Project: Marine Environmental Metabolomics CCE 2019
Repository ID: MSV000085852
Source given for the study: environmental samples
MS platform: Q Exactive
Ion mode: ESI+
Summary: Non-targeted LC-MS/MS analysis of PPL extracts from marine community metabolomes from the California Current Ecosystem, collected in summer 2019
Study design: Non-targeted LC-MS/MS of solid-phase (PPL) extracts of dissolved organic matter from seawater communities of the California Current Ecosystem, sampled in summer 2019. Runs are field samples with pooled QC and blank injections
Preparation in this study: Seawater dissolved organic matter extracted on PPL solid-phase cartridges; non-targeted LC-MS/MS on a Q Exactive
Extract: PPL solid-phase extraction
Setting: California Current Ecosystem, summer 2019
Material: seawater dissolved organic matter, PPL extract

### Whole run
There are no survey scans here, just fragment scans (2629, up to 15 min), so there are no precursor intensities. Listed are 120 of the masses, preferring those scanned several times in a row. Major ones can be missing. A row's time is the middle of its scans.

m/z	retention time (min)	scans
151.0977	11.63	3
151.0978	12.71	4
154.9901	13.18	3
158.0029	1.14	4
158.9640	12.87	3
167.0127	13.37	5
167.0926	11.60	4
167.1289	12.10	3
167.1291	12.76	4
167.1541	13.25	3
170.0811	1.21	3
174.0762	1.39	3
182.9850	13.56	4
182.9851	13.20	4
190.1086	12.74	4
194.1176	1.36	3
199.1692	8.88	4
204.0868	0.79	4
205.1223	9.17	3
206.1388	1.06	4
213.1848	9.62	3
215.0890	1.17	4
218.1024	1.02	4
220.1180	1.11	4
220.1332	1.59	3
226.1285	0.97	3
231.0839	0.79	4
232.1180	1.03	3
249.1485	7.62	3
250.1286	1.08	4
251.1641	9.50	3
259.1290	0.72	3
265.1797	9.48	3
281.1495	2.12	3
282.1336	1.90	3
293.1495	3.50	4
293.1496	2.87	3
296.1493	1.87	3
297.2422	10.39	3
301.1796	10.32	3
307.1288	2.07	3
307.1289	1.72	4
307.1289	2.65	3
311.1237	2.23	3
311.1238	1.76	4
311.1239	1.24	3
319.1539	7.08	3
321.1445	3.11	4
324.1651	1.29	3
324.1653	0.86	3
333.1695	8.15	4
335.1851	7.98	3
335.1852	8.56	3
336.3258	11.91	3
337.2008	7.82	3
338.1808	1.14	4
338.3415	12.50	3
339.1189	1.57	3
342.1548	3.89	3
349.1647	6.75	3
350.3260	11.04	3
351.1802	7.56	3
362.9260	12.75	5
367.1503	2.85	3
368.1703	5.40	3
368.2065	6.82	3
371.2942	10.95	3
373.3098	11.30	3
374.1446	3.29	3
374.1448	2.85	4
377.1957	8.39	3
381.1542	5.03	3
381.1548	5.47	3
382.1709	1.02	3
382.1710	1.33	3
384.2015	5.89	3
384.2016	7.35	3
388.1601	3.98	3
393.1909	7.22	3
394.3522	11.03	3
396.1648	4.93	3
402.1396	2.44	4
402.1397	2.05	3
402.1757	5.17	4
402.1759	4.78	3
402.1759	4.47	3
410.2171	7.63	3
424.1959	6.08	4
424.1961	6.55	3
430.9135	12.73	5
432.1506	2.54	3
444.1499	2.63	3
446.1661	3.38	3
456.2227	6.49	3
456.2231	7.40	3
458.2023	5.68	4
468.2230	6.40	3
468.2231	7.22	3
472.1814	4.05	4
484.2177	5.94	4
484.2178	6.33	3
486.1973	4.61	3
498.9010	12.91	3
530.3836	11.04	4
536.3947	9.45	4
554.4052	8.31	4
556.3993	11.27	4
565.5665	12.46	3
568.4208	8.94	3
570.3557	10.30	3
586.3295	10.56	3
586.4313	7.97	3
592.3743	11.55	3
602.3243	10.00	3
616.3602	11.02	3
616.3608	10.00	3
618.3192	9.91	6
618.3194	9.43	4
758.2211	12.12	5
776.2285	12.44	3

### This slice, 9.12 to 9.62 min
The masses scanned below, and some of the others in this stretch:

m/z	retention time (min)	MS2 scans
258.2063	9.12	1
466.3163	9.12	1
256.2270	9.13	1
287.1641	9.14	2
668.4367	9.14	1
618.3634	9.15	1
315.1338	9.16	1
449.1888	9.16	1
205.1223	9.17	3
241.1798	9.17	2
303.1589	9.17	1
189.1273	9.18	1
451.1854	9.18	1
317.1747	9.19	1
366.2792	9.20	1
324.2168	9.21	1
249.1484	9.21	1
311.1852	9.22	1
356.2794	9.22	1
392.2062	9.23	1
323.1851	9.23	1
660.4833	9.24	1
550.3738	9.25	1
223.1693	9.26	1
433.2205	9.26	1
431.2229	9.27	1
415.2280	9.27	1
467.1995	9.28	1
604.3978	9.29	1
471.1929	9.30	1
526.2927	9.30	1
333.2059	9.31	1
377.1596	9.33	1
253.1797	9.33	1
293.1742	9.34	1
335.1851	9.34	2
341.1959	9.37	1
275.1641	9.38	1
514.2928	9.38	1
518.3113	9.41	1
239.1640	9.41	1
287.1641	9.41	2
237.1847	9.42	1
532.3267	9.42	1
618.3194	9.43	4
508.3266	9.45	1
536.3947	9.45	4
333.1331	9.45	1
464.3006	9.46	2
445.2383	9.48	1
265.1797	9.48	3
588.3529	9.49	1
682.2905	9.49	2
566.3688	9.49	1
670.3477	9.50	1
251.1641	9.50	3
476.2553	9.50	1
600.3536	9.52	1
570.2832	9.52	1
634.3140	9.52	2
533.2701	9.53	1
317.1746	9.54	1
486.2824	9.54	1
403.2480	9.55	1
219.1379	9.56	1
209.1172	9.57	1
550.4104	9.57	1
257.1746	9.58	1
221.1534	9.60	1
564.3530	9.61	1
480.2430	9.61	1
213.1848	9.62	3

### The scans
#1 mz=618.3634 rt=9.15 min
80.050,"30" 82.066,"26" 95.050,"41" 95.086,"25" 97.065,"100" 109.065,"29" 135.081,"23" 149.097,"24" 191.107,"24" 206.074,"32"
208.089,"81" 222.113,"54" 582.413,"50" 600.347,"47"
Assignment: Ranked ion formulas (unconfirmed): C34H52NO9+, score 0.64. Under C34H52NO9+: fragments: 222.113 C12H16NO3+, 191.107 C12H15O2+, 149.097 C10H13O+, 135.081 C9H11O+, 109.065 C7H9O+, 97.065 C6H9O+, 95.086 C7H11+, 95.050 C6H7O+.

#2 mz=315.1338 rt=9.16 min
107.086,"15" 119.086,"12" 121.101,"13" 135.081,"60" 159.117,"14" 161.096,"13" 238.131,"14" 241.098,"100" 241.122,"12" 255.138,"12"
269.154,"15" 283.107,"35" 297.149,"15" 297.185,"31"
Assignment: Ion C17H19N2O4+, likely [M+H]+ of C17H18N2O4; structure open. (p = 0.88).
Peak assignments:
241.098 C14H13N2O2+
161.096 C11H13O+
159.117 C12H15+
135.081 C9H11O+
119.086 C9H11+
107.086 C8H11+

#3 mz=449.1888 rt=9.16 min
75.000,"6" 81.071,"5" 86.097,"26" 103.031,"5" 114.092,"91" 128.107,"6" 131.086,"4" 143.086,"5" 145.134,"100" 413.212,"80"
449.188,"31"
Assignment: By mass alone: 145.134 C7H17N2O+, 128.107 C7H14NO+, 114.092 C6H12NO+, 86.097 C5H12N+. Commonly read as 86.097 (leucine or isoleucine immonium), though other structures fit.

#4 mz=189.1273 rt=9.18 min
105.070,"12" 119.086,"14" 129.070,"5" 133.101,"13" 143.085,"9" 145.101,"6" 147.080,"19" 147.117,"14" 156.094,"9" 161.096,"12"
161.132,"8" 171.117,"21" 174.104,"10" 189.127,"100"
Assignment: The ion is C13H17O+. (p = 1.00).
Peak assignments:
189.127 precursor
174.104 C12H14O+•
171.117 C13H15+
161.132 C12H17+
161.096 C11H13O+
156.094 C12H12+•
147.117 C11H15+
147.080 C10H11O+
143.085 C11H11+
129.070 C10H9+
119.086 C9H11+
105.070 C8H9+

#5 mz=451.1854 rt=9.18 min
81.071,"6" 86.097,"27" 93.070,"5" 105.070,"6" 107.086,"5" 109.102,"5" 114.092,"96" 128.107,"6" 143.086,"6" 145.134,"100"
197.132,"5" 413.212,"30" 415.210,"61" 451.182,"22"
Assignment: Neutral losses: HCl to 415.210. By mass alone: 145.134 C7H17N2O+, 143.086 C11H11+, 128.107 C7H14NO+, 114.092 C6H12NO+, 109.102 C8H13+, 107.086 C8H11+, 105.070 C8H9+, 93.070 C7H9+, 86.097 C5H12N+, 81.071 C6H9+. Commonly read as 86.097 (leucine or isoleucine immonium), though other structures fit.

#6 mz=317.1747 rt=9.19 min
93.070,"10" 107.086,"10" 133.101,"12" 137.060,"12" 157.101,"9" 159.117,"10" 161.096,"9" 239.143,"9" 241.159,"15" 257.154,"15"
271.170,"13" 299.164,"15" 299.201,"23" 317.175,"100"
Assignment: The ion is C19H25O4+. (p = 0.99).
Peak assignments:
317.175 precursor
299.164 C19H23O3+
271.170 C18H23O2+
257.154 C17H21O2+
241.159 C17H21O+
161.096 C11H13O+
159.117 C12H15+
137.060 C8H9O2+
107.086 C8H11+
93.070 C7H9+

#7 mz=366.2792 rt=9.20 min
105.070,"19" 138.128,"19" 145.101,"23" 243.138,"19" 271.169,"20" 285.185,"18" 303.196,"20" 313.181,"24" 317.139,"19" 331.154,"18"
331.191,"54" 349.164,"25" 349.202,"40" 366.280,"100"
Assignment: Ion formula probably C25H36NO+. This scan alone may not settle the call.

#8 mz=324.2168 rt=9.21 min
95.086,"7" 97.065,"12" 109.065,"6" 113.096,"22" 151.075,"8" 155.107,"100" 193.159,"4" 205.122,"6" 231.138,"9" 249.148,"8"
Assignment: Ion C18H30NO4+, likely [M+NH4]+ of C18H26O4; structure open. (p = 0.97).
Peak assignments:
231.138 C15H19O2+
205.122 C13H17O2+
193.159 C13H21O+
155.107 C9H15O2+
151.075 C9H11O2+
113.096 C7H13O+
109.065 C7H9O+
97.065 C6H9O+
95.086 C7H11+

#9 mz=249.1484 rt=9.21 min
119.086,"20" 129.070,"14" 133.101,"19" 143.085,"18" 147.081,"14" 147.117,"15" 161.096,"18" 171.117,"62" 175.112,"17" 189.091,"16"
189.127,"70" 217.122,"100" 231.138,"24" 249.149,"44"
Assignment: The ion is C15H21O3+. (p = 1.00).
Peak assignments:
249.149 precursor
231.138 C15H19O2+
217.122 C14H17O2+
189.127 C13H17O+
189.091 C12H13O2+
175.112 C12H15O+
171.117 C13H15+
161.096 C11H13O+
147.117 C11H15+
147.081 C10H11O+
143.085 C11H11+
129.070 C10H9+
119.086 C9H11+

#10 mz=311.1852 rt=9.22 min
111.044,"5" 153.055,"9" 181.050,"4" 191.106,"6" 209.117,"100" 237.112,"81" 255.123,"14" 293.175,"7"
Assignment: Ion C17H27O5+, likely [M+H]+ of C17H26O5; structure open. (p = 0.83).
Peak assignments:
293.175 C17H25O4+
237.112 C13H17O4+
209.117 C12H17O3+
191.106 C12H15O2+
181.050 C9H9O4+
153.055 C8H9O3+
111.044 C6H7O2+

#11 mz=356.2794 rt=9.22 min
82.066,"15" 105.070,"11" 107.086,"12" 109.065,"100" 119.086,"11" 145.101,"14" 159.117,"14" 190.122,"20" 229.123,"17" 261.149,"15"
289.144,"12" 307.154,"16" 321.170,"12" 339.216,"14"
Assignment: The ion is C20H38NO4+. (p = 0.91).
Peak assignments:
190.122 C12H16NO+
159.117 C12H15+
119.086 C9H11+
109.065 C7H9O+
107.086 C8H11+
105.070 C8H9+

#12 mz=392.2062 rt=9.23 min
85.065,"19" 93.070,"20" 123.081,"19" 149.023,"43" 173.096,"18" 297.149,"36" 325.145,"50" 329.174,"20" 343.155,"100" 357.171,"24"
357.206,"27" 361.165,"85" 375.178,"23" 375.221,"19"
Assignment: Ion C21H30NO6+, likely [M+NH4]+ of C21H26O6; structure open. (p = 0.95).
Peak assignments:
361.165 C20H25O6+
357.171 C21H25O5+
343.155 C20H23O5+
325.145 C20H21O4+
297.149 C19H21O3+
173.096 C12H13O+
149.023 C8H5O3+
123.081 C8H11O+
93.070 C7H9+
85.065 C5H9O+

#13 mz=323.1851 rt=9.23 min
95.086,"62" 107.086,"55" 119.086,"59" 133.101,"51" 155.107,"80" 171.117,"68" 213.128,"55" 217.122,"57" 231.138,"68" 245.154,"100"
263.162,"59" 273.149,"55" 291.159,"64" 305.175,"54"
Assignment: The ion is C18H27O5+. (p = 0.99).
Peak assignments:
305.175 C18H25O4+
291.159 C17H23O4+
273.149 C17H21O3+
245.154 C16H21O2+
231.138 C15H19O2+
217.122 C14H17O2+
213.128 C15H17O+
171.117 C13H15+
155.107 C9H15O2+
119.086 C9H11+
107.086 C8H11+
95.086 C7H11+

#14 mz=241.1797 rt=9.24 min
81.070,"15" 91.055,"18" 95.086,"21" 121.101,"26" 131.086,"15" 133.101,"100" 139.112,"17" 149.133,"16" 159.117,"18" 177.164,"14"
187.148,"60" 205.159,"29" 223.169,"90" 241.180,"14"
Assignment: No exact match. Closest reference: FA 18:2;O ([M+H]+ 297.2424), shifted by -56.0626 (-C4H8). That gives C14H24O3 ([M+H]+). The scaffold is a hypothesis.
Peak assignments:
241.180 precursor
223.169 C14H23O2+
205.159 C14H21O+
187.148 C14H19+
177.164 C13H21+
159.117 C12H15+
149.133 C11H17+
139.112 C9H15O+
131.086 C10H11+
95.086 C7H11+
91.055 C7H7+
81.070 C6H9+

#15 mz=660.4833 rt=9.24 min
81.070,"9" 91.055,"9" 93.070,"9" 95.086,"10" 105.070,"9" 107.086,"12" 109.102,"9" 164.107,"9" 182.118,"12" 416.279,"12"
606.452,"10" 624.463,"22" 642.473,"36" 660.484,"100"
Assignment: Ion formula probably C39H66NO7+. (p = 0.65).
Peak assignments:
660.484 precursor
642.473 C39H64NO6+
624.463 C39H62NO5+
182.118 C10H16NO2+
164.107 C10H14NO+
109.102 C8H13+
107.086 C8H11+
105.070 C8H9+
95.086 C7H11+
93.070 C7H9+
91.055 C7H7+
81.070 C6H9+

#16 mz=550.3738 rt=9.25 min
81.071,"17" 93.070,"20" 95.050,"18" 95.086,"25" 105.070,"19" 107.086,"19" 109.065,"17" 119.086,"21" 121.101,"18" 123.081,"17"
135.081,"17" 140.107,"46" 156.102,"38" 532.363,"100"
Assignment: The ion is C31H52NO7+. (p = 0.93).
Peak assignments:
532.363 C31H50NO6+
156.102 C8H14NO2+
140.107 C8H14NO+
135.081 C9H11O+
123.081 C8H11O+
119.086 C9H11+
109.065 C7H9O+
107.086 C8H11+
105.070 C8H9+
95.086 C7H11+
95.050 C6H7O+
93.070 C7H9+
81.071 C6H9+

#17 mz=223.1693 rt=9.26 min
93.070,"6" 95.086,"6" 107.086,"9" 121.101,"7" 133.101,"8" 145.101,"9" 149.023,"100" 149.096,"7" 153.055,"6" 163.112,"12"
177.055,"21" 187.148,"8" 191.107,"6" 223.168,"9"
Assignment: The ion is C14H23O2+. Some main peaks are unassigned, so the spectrum may be mixed.

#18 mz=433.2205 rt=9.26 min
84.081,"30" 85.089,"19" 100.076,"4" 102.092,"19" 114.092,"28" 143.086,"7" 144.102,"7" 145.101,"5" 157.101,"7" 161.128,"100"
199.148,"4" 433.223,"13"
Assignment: By mass alone: 144.102 C7H14NO2+, 143.086 C11H11+, 114.092 C6H12NO+, 102.092 C5H12NO+, 84.081 C5H10N+. Commonly read as 84.081 (lysine or pipecolate immonium), though other structures fit.

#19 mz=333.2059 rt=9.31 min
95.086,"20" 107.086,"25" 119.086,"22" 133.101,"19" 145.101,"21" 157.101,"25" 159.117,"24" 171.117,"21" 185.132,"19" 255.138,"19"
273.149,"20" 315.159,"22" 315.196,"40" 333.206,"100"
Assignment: The ion is C20H29O4+. (p = 1.00).
Peak assignments:
333.206 precursor
315.196 C20H27O3+
273.149 C17H21O3+
255.138 C17H19O2+
185.132 C14H17+
171.117 C13H15+
159.117 C12H15+
119.086 C9H11+
107.086 C8H11+
95.086 C7H11+

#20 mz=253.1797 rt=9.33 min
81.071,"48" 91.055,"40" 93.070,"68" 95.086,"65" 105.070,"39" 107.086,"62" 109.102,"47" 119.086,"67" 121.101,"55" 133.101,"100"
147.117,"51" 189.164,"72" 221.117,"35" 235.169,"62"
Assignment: The ion is C15H25O3+. (p = 1.00).
Peak assignments:
235.169 C15H23O2+
189.164 C14H21+
147.117 C11H15+
119.086 C9H11+
109.102 C8H13+
107.086 C8H11+
105.070 C8H9+
95.086 C7H11+
93.070 C7H9+
91.055 C7H7+
81.071 C6H9+

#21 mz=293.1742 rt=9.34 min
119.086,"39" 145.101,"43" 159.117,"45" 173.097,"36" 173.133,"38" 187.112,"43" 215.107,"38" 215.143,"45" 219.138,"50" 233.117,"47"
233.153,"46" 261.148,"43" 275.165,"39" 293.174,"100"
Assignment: The ion is C17H25O4+. (p = 1.00).
Peak assignments:
293.174 precursor
275.165 C17H23O3+
233.153 C15H21O2+
219.138 C14H19O2+
215.143 C15H19O+
215.107 C14H15O2+
187.112 C13H15O+
173.133 C13H17+
173.097 C12H13O+
159.117 C12H15+
119.086 C9H11+

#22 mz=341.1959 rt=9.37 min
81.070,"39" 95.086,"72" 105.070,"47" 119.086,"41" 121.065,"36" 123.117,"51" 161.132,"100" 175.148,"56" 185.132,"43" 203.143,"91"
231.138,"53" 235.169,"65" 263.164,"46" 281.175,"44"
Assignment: Ion C18H29O6+, likely [M+H]+ of C18H28O6; structure open. (p = 0.97).
Peak assignments:
281.175 C16H25O4+
235.169 C15H23O2+
231.138 C15H19O2+
203.143 C14H19O+
185.132 C14H17+
175.148 C13H19+
161.132 C12H17+
123.117 C9H15+
121.065 C8H9O+
119.086 C9H11+
105.070 C8H9+
95.086 C7H11+
81.070 C6H9+

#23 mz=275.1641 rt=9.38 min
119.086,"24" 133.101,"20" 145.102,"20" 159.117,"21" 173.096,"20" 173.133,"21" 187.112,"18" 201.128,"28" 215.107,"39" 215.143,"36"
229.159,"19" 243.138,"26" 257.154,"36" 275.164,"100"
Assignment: The ion is C17H23O3+. (p = 1.00).
Peak assignments:
275.164 precursor
257.154 C17H21O2+
229.159 C16H21O+
215.143 C15H19O+
215.107 C14H15O2+
201.128 C14H17O+
187.112 C13H15O+
173.133 C13H17+
173.096 C12H13O+
159.117 C12H15+
119.086 C9H11+

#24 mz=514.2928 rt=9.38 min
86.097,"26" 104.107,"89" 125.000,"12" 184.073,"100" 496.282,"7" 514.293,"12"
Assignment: Level 3: LPC 18:5 | C26H44NO7P | [M+H]+.
Peak assignments:
514.293 precursor
184.073 C5H15NO4P+
125.000 C2H6O4P+
104.107 C5H14NO+
86.097 C5H12N+

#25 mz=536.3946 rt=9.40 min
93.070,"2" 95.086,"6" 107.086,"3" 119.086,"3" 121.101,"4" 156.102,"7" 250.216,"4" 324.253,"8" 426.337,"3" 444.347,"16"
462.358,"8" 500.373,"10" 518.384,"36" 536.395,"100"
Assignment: The ion is C31H54NO6+. (p = 1.00).
Peak assignments:
536.395 precursor
518.384 C31H52NO5+
500.373 C31H50NO4+
462.358 C28H48NO4+
444.347 C28H46NO3+
426.337 C28H44NO2+
250.216 C16H28NO+
156.102 C8H14NO2+
119.086 C9H11+
107.086 C8H11+
95.086 C7H11+
93.070 C7H9+

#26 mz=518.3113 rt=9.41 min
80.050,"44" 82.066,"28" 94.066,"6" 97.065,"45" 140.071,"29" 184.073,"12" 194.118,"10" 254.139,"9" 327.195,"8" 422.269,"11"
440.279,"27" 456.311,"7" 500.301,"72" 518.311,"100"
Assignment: The ion is C29H44NO7+. (p = 0.98).
Peak assignments:
518.311 precursor
500.301 C29H42NO6+
440.279 C27H38NO4+
422.269 C24H38O6+•
254.139 C13H20NO4+
194.118 C11H16NO2+
140.071 C7H10NO2+
97.065 C6H9O+
94.066 C6H8N+
82.066 C5H8N+
80.050 C5H6N+

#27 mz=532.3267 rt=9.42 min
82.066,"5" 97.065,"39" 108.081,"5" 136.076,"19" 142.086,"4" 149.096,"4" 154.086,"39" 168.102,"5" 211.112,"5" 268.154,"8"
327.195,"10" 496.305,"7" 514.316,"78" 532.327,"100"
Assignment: Ion C30H46NO7+, likely [M+H]+ of C30H45NO7; structure open. (p = 0.85).
Peak assignments:
532.327 precursor
514.316 C30H44NO6+
211.112 C15H15O+
168.102 C9H14NO2+
154.086 C8H12NO2+
149.096 C10H13O+
142.086 C7H12NO2+
136.076 C8H10NO+
108.081 C7H10N+
97.065 C6H9O+
82.066 C5H8N+

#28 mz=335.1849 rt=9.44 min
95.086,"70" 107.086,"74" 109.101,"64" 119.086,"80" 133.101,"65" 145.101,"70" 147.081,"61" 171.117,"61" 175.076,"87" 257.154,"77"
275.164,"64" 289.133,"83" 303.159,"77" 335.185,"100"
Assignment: The ion is C19H27O5+. (p = 1.00).
Peak assignments:
335.185 precursor
275.164 C17H23O3+
257.154 C17H21O2+
175.076 C11H11O2+
171.117 C13H15+
147.081 C10H11O+
119.086 C9H11+
109.101 C8H13+
107.086 C8H11+
95.086 C7H11+

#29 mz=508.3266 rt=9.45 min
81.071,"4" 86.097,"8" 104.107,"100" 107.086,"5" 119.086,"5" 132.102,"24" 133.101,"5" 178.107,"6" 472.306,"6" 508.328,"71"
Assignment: The ion is C28H46NO7+. (p = 0.93).
Peak assignments:
508.328 precursor
472.306 C28H42NO5+
178.107 C7H16NO4+
132.102 C6H14NO2+
119.086 C9H11+
107.086 C8H11+
104.107 C5H14NO+
86.097 C5H12N+
81.071 C6H9+

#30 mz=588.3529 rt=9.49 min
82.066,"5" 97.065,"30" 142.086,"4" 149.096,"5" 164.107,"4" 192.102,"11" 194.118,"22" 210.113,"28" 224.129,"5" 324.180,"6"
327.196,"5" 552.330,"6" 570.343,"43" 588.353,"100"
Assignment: Ion formula probably C33H50NO8+. (p = 0.51).
Peak assignments:
588.353 precursor
570.343 C33H48NO7+
327.196 C21H27O3+
224.129 C12H18NO3+
210.113 C11H16NO3+
194.118 C11H16NO2+
192.102 C11H14NO2+
164.107 C10H14NO+
149.096 C10H13O+
142.086 C7H12NO2+
97.065 C6H9O+
82.066 C5H8N+

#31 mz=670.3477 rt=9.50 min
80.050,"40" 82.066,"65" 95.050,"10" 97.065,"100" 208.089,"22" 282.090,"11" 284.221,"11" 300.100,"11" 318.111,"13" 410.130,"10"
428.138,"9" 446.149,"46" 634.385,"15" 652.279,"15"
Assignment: By mass alone: 97.065 C6H9O+, 95.050 C6H7O+, 82.066 C5H8N+, 80.050 C5H6N+.

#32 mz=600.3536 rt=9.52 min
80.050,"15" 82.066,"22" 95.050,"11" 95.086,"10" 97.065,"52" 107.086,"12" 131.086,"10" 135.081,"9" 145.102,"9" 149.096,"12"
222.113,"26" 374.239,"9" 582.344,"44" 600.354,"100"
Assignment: Ion formula probably C34H50NO8+. (p = 0.52).
Peak assignments:
600.354 precursor
582.344 C34H48NO7+
222.113 C12H16NO3+
149.096 C10H13O+
135.081 C9H11O+
131.086 C10H11+
107.086 C8H11+
97.065 C6H9O+
95.086 C7H11+
95.050 C6H7O+
82.066 C5H8N+
80.050 C5H6N+

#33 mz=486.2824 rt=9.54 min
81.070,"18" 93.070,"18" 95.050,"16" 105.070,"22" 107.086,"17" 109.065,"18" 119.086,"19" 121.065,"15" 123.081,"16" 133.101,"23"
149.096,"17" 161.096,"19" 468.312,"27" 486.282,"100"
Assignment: The ion is C26H41NNaO6+. Another ion of the same compound would help confirm this. (p = 0.98).
Peak assignments:
486.282 precursor
161.096 C11H13O+
149.096 C10H13O+
123.081 C8H11O+
121.065 C8H9O+
119.086 C9H11+
109.065 C7H9O+
107.086 C8H11+
105.070 C8H9+
95.050 C6H7O+
93.070 C7H9+
81.070 C6H9+

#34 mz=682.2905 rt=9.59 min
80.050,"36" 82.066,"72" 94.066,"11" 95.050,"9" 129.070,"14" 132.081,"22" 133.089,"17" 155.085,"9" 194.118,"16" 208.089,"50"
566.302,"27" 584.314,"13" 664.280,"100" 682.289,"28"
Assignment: Best formula C33H49NO10P2 as [M+H]+; not identified further.
Peak assignments:
682.289 precursor
664.280 C33H48NO9P2+
584.314 C33H47NO6P+
194.118 C11H16NO2+
155.085 C12H11+
132.081 C9H10N+
129.070 C10H9+
95.050 C6H7O+
94.066 C6H8N+
82.066 C5H8N+
80.050 C5H6N+

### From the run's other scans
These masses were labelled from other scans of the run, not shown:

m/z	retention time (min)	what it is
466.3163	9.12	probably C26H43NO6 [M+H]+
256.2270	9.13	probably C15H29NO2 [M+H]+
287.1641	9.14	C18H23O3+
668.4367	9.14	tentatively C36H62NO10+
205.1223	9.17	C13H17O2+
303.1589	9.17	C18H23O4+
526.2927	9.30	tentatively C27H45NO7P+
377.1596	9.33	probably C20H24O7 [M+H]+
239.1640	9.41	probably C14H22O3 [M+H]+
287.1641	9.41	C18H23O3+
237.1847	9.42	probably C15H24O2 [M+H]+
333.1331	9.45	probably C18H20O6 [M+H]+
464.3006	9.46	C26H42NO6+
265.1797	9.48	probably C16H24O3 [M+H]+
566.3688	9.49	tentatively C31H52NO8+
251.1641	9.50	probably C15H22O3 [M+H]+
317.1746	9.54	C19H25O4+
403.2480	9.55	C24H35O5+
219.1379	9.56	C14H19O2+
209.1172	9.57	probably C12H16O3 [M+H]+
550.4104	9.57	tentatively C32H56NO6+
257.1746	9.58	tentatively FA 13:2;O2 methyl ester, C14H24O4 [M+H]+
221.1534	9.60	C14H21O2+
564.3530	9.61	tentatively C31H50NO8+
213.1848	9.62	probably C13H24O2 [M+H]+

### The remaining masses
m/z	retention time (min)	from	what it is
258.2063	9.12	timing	probably [M+NH4]+ of the molecule that gives 241.1798 (C14H24O3)
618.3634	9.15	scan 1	unknown
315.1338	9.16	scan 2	probably C17H18N2O4 [M+H]+
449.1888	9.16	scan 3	unknown
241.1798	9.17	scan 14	probably C14H24O3 [M+H]+
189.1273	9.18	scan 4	C13H17O+
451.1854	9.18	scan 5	unknown
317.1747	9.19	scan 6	C19H25O4+
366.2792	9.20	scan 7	tentatively C25H36NO+
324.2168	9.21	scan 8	probably C18H26O4 [M+NH4]+
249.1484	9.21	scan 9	C15H21O3+
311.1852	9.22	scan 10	probably C17H26O5 [M+H]+
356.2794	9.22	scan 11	C20H38NO4+
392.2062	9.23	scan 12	probably C21H26O6 [M+NH4]+
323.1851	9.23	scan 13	C18H27O5+
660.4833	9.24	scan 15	tentatively C39H66NO7+
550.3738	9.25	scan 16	C31H52NO7+
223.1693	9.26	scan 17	probably C14H23O2+ (the spectrum may be mixed)
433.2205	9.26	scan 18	unknown
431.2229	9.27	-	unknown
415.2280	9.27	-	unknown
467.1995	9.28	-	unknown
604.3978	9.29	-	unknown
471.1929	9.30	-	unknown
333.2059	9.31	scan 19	C20H29O4+
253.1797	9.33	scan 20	C15H25O3+
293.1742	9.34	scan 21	C17H25O4+
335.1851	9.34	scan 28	C19H27O5+
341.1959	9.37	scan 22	probably C18H28O6 [M+H]+
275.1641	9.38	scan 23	C17H23O3+
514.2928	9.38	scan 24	LPC 18:5, C26H44NO7P [M+H]+
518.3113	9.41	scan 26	C29H44NO7+
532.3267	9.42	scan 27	probably C30H45NO7 [M+H]+
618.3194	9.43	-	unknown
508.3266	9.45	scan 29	C28H46NO7+
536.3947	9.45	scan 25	C31H54NO6+
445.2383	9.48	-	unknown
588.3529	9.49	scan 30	tentatively C33H50NO8+
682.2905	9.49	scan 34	probably C33H49NO10P2 [M+H]+
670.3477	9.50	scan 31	unknown
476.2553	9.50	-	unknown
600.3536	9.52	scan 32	tentatively C34H50NO8+
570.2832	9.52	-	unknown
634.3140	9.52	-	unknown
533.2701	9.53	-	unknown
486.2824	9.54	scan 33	probably C26H41NNaO6+
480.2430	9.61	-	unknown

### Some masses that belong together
- At 9.17 min, 2 masses probably come from one molecule, C14H24O3: 241.1798 [M+H]+ and 258.2063 [M+NH4]+.